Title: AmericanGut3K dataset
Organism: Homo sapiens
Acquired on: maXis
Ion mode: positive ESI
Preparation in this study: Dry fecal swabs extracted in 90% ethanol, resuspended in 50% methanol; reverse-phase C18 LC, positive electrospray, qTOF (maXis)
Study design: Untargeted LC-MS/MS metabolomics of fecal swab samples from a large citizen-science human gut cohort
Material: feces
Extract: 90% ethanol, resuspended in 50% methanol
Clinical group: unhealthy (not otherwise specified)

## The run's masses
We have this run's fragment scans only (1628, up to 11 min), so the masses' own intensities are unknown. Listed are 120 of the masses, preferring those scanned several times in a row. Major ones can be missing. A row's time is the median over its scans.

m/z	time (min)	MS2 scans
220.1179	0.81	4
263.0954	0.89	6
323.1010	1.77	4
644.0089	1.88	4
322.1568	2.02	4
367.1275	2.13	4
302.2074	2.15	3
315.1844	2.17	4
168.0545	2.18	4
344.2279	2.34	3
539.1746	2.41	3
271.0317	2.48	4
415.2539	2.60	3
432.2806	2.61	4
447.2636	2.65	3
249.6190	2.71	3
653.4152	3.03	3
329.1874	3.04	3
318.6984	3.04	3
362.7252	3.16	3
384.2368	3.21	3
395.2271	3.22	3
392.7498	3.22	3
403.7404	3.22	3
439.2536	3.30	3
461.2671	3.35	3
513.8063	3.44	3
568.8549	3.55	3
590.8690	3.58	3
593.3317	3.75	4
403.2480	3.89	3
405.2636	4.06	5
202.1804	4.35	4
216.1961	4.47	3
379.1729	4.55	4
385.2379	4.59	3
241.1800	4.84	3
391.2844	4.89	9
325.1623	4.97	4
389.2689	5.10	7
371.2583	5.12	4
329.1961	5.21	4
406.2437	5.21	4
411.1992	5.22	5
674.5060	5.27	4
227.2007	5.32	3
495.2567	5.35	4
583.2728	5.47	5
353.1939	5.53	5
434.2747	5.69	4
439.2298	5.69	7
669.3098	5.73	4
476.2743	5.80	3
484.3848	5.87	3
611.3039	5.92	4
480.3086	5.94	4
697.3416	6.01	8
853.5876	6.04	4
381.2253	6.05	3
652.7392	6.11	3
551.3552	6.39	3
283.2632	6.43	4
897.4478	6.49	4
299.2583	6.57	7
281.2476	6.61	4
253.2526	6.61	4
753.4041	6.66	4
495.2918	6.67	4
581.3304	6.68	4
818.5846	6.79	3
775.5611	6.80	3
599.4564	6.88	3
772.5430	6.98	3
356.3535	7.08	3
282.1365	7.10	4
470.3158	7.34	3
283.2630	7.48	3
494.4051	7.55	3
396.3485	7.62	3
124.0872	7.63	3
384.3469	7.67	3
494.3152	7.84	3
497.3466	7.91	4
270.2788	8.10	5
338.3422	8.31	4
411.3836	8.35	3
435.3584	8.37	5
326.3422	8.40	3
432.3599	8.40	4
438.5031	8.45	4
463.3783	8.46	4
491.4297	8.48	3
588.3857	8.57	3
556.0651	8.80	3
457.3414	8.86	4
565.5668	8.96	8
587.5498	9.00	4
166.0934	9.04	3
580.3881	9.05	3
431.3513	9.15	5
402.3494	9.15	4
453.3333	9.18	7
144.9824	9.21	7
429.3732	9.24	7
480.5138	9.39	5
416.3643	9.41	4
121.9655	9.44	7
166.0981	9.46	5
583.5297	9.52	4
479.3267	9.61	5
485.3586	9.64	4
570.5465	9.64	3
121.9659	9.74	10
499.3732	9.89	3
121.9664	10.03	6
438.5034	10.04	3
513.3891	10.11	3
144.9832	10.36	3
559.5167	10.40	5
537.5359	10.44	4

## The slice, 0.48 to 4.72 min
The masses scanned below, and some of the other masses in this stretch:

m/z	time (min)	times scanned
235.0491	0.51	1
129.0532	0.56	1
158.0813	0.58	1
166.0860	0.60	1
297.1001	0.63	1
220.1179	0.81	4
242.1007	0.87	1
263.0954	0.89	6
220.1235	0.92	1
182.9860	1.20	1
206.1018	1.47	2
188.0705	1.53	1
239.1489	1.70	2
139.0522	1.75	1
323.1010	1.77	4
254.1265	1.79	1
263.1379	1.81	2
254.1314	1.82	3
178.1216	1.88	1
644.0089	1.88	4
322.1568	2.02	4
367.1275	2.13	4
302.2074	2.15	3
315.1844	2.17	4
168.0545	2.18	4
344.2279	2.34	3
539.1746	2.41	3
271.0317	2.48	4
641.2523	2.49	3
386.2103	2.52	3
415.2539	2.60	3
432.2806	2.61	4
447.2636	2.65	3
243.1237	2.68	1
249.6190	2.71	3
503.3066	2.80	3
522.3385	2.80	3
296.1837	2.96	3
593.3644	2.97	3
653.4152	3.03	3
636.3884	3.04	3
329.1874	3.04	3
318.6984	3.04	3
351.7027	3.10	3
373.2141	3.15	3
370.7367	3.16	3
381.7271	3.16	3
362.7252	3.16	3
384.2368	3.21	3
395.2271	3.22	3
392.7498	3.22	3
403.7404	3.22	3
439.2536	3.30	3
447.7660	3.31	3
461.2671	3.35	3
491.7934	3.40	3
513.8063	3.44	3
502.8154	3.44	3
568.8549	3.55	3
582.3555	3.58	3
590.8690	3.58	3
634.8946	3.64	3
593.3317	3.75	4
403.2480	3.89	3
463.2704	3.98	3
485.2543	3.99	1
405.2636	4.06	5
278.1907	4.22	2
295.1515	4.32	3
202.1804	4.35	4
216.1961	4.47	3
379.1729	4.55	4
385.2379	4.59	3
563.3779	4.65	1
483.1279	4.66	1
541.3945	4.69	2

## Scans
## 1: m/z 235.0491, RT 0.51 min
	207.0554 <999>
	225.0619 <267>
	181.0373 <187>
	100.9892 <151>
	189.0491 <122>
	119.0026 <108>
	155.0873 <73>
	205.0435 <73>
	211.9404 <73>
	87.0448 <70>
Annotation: Reads as metal adduct ion. This scan alone may not settle the call.

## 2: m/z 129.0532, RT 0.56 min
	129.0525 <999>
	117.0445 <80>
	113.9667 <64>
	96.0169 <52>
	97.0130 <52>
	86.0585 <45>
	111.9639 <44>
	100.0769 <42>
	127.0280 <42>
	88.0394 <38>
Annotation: Low-mass fragments fit 88.0394 C3H6NO2+.

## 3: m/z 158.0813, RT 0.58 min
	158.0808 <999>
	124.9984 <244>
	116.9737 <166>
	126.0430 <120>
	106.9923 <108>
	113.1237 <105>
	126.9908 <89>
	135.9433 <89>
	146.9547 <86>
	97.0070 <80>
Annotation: The ion is C7H12NO3+. This scan alone may not settle the call.

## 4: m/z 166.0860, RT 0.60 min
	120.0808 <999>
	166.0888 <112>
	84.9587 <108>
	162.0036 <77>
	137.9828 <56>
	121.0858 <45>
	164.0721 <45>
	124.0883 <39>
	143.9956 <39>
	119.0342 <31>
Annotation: [M+H]+ of C9H11NO2, probably Phenylalanine, NC(Cc1ccccc1)C(=O)O. This scan alone may not settle the call.
Chance of each structure for C9H11NO2 [M+H]+: Phenylalanine, NC(Cc1ccccc1)C(=O)O (0.81) | not listed (0.19)
Annotated peaks: 120.0808 C8H10N+ phenylalanine immonium

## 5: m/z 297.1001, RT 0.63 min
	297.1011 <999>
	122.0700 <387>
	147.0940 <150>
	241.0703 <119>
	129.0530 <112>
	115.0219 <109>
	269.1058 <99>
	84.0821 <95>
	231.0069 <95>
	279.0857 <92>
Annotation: Tentative composition C12H17N4O3S+. This scan alone may not settle the call.

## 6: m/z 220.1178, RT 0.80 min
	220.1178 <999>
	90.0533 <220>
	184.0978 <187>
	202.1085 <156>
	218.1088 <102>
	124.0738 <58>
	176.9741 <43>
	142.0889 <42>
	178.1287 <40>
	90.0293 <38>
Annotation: The ion is C9H18NO5+. This scan alone may not settle the call.

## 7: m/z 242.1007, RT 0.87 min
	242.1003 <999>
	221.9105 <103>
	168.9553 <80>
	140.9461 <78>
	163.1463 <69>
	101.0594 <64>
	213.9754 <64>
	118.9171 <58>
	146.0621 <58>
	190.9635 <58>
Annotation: Tentative composition C9H17NNaO5+. This scan alone may not settle the call.

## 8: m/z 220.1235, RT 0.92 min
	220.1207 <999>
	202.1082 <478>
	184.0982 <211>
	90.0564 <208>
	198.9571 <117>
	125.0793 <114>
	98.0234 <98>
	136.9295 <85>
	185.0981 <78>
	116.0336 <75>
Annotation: Not annotated.

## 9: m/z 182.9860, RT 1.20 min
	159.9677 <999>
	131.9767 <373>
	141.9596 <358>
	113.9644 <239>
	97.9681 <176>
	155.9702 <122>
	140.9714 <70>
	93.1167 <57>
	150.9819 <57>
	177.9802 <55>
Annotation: Reads as inorganic or metal-containing ion.

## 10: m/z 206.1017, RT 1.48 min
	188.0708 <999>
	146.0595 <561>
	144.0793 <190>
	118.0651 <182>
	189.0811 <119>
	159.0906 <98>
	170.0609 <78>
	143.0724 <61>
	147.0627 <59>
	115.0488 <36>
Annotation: Low-mass fragments fit 118.0651 C8H8N+.

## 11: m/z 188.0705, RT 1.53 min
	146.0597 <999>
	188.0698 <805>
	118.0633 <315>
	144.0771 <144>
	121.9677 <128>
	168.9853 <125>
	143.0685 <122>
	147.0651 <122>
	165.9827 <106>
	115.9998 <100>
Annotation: The ion is C11H10NO2+.

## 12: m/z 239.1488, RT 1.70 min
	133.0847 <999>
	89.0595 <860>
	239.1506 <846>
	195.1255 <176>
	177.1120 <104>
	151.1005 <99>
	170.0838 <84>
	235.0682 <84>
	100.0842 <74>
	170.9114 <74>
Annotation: Tentative formulas, best first: C10H23O6+ 0.60. The first would be C10H22O6 as [M+H]+. If C10H23O6+: fragment formulas: 177.1120 C8H17O4+, 133.0847 C6H13O3+, 89.0595 C4H9O2+.

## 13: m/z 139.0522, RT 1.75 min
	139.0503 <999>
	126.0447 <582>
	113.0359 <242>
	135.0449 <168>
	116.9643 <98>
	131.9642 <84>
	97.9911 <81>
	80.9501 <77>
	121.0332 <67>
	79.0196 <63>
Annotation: Tentative formulas, best first: C4H12O3P+ 0.23.

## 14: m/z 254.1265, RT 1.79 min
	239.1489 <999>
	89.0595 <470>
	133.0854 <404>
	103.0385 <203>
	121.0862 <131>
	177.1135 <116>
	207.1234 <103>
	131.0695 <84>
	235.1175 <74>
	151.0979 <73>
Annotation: Low-mass fragments fit 121.0862 C5H13O3+, 103.0385 C4H7O3+, 89.0595 C4H9O2+.

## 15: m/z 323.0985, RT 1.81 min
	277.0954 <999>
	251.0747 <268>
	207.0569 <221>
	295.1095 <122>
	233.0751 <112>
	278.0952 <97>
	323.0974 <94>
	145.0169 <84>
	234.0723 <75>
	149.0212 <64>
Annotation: Tentative composition C11H20N2O7P+. This scan alone may not settle the call.
Chance of each structure for C11H19N2O7P [M+H]+: CC(C)(C)c1onc(OCP(=O)(O)O)c1CC(N)C(=O)O (0.27) | not listed (0.73)
Annotated peaks: 234.0723 C5H17NO7P+ loss of C6H3N | 277.0954 C10H18N2O5P+ loss of CH2O2 | 323.0974 C11H20N2O7P+ (precursor)

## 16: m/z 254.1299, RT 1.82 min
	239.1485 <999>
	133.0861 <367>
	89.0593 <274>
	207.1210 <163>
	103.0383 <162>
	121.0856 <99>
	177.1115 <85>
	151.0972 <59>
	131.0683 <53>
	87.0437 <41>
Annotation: Unknown.

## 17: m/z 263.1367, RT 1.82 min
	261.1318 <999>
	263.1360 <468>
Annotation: Tentative composition C12H20N2NaO3+. This ion alone may not settle the call.

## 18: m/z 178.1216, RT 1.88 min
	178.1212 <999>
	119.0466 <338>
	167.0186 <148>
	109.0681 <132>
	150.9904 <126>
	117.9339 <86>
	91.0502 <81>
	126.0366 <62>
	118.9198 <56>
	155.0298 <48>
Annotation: Tentative composition C11H16NO+.

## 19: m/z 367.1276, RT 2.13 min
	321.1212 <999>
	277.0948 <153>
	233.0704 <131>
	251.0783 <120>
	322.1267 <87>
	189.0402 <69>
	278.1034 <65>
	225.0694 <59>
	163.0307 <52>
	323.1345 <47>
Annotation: Tentative composition C20H19N2O5+. This scan alone may not settle the call.
Annotated peaks: 233.0704 C15H9N2O+ | 251.0783 C12H13NO5+• | 278.1034 C14H16NO5+ loss of C6H3N | 321.1212 C19H17N2O3+ loss of CH2O2

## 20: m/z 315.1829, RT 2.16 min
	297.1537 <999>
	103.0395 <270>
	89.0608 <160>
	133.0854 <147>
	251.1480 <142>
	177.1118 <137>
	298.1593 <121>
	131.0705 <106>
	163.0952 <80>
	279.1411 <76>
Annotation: Likely magnesium adduct ion: MgC15H31O3S+.

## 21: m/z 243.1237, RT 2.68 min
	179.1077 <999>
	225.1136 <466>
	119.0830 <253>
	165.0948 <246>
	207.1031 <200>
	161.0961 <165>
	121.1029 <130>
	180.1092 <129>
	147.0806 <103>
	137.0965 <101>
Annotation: Tentative composition C12H19O5+. This ion alone may not settle the call.

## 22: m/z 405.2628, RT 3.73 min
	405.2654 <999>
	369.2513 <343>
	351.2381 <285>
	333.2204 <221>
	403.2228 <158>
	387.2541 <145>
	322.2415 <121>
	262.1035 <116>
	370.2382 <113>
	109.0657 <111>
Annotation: The ion is C24H37O5+.

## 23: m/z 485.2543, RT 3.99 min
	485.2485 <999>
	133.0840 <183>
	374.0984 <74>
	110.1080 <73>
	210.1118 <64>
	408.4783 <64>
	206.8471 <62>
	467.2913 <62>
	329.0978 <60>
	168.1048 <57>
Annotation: Tentative composition C26H38NaO7+. This ion alone may not settle the call.

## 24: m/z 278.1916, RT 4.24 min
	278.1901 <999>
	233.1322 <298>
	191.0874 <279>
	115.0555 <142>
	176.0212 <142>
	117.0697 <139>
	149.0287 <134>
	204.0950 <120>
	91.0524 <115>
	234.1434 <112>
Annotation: Tentative composition C20H24N+.

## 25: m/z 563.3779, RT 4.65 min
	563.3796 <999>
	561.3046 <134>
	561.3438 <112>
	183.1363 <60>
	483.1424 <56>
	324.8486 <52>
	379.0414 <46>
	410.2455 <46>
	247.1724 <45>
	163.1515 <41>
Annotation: The ion is C27H56NaO10+. This ion alone may not settle the call.

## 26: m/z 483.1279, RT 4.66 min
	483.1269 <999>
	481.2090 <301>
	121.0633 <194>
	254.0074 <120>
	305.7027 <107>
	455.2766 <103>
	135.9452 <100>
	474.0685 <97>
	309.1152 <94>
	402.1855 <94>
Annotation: Tentative composition C23H24NaO10+. This ion alone may not settle the call.

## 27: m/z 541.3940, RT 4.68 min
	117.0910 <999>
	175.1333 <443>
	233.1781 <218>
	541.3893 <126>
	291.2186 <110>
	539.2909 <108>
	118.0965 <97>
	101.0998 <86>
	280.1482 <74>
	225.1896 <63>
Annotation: [M+H]+ of C27H56O10, probably PPG (9), CC(O)COC(C)COC(C)COC(C)COC(C)COC(C)COC(C)COC(C)COC(C)CO. Class: Organooxygen compounds.
Chance of each structure for C27H56O10 [M+H]+: PPG (9), CC(O)COC(C)COC(C)COC(C)COC(C)COC(C)COC(C)COC(C)COC(C)CO (0.83) | not listed (0.17)
Annotated peaks: 117.0910 C6H13O2+ | 175.1333 C9H19O3+ | 541.3893 C27H57O10+ (precursor)

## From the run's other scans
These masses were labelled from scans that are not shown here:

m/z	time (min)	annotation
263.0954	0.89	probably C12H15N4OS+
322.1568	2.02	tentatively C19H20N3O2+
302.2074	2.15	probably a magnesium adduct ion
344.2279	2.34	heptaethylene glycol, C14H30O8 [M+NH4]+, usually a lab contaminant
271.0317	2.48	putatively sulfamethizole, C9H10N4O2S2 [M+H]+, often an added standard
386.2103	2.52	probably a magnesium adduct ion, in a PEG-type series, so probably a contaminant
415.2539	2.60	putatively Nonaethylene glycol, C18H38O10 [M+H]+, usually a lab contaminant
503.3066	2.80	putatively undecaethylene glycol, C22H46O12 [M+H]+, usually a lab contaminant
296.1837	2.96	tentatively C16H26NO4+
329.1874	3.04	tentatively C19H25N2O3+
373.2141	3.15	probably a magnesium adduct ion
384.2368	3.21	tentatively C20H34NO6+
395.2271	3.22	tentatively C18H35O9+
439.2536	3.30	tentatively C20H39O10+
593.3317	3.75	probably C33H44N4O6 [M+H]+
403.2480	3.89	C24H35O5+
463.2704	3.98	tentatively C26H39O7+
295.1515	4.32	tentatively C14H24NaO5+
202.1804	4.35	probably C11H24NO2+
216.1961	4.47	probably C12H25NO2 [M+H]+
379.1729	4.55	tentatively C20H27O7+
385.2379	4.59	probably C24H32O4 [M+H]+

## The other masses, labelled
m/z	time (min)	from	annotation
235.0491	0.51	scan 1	probably a metal adduct ion
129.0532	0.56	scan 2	unassigned
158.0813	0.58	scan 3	probably C7H12NO3+
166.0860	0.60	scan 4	likely Phenylalanine, C9H11NO2 [M+H]+
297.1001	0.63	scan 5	tentatively C12H17N4O3S+
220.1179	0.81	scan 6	probably C9H18NO5+
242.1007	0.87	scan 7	tentatively C9H17NNaO5+
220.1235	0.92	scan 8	unassigned
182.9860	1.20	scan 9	probably an inorganic or metal-containing ion
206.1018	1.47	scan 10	unassigned
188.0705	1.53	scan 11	probably C11H10NO2+
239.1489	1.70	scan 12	unassigned
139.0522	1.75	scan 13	unassigned
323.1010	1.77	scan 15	tentatively C11H20N2O7P+
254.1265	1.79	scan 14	unassigned
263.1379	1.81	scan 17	tentatively C12H20N2NaO3+
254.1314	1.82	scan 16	unassigned
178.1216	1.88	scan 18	tentatively C11H16NO+
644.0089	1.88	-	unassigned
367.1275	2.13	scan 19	tentatively C20H19N2O5+
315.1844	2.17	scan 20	probably a magnesium adduct ion, in a PEG-type series, so probably a contaminant
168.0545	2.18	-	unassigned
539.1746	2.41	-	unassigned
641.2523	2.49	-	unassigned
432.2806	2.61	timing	probably [M+NH4]+ of the molecule that gives 415.2539 (putatively Nonaethylene glycol), usually a lab contaminant
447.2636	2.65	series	likely a PEG-type polymer or detergent, in a series 44.026 Da apart in neutral mass
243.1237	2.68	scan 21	tentatively C12H19O5+
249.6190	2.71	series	likely a PEG-type polymer or detergent, in a series 44.026 Da apart in neutral mass
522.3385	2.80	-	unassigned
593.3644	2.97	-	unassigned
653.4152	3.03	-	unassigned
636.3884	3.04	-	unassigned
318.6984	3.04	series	likely a PEG-type polymer or detergent, in a series 44.026 Da apart in neutral mass
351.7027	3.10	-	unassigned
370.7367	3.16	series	likely a PEG-type polymer or detergent, in a series 44.026 Da apart in neutral mass
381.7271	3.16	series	likely a PEG-type polymer or detergent, in a series 44.026 Da apart in neutral mass
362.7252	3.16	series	likely a PEG-type polymer or detergent, in a series 44.026 Da apart in neutral mass
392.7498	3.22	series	likely a PEG-type polymer or detergent, in a series 44.026 Da apart in neutral mass
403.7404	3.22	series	likely a PEG-type polymer or detergent, in a series 44.026 Da apart in neutral mass
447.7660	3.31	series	likely a PEG-type polymer or detergent, in a series 44.026 Da apart in neutral mass
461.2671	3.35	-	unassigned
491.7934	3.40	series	likely a PEG-type polymer or detergent, in a series 44.026 Da apart in neutral mass
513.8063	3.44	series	likely a PEG-type polymer or detergent, in a series 44.026 Da apart in neutral mass
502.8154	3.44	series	likely a PEG-type polymer or detergent, in a series 44.026 Da apart in neutral mass
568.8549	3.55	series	likely a PEG-type polymer or detergent, in a series 44.026 Da apart in neutral mass
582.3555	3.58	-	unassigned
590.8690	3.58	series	likely a PEG-type polymer or detergent, in a series 44.026 Da apart in neutral mass
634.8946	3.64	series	likely a PEG-type polymer or detergent, in a series 44.026 Da apart in neutral mass
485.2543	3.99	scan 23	tentatively C26H38NaO7+
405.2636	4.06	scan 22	probably C24H37O5+
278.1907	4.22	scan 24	tentatively C20H24N+
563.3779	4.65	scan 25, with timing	probably [M+Na]+ of the molecule that gives 541.3945 (likely PPG (9)), usually a lab contaminant
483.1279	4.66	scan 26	tentatively C23H24NaO10+
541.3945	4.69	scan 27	likely PPG (9), C27H56O10 [M+H]+, usually a lab contaminant

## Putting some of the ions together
- At 2.60 min, 2 masses probably come from one molecule, putatively Nonaethylene glycol (C18H38O10), usually a lab contaminant: 415.2539 [M+H]+ and 432.2806 [M+NH4]+.
- At 4.69 min, 2 masses probably come from one molecule, likely PPG (9) (C27H56O10), usually a lab contaminant: 541.3945 [M+H]+ and 563.3779 [M+Na]+.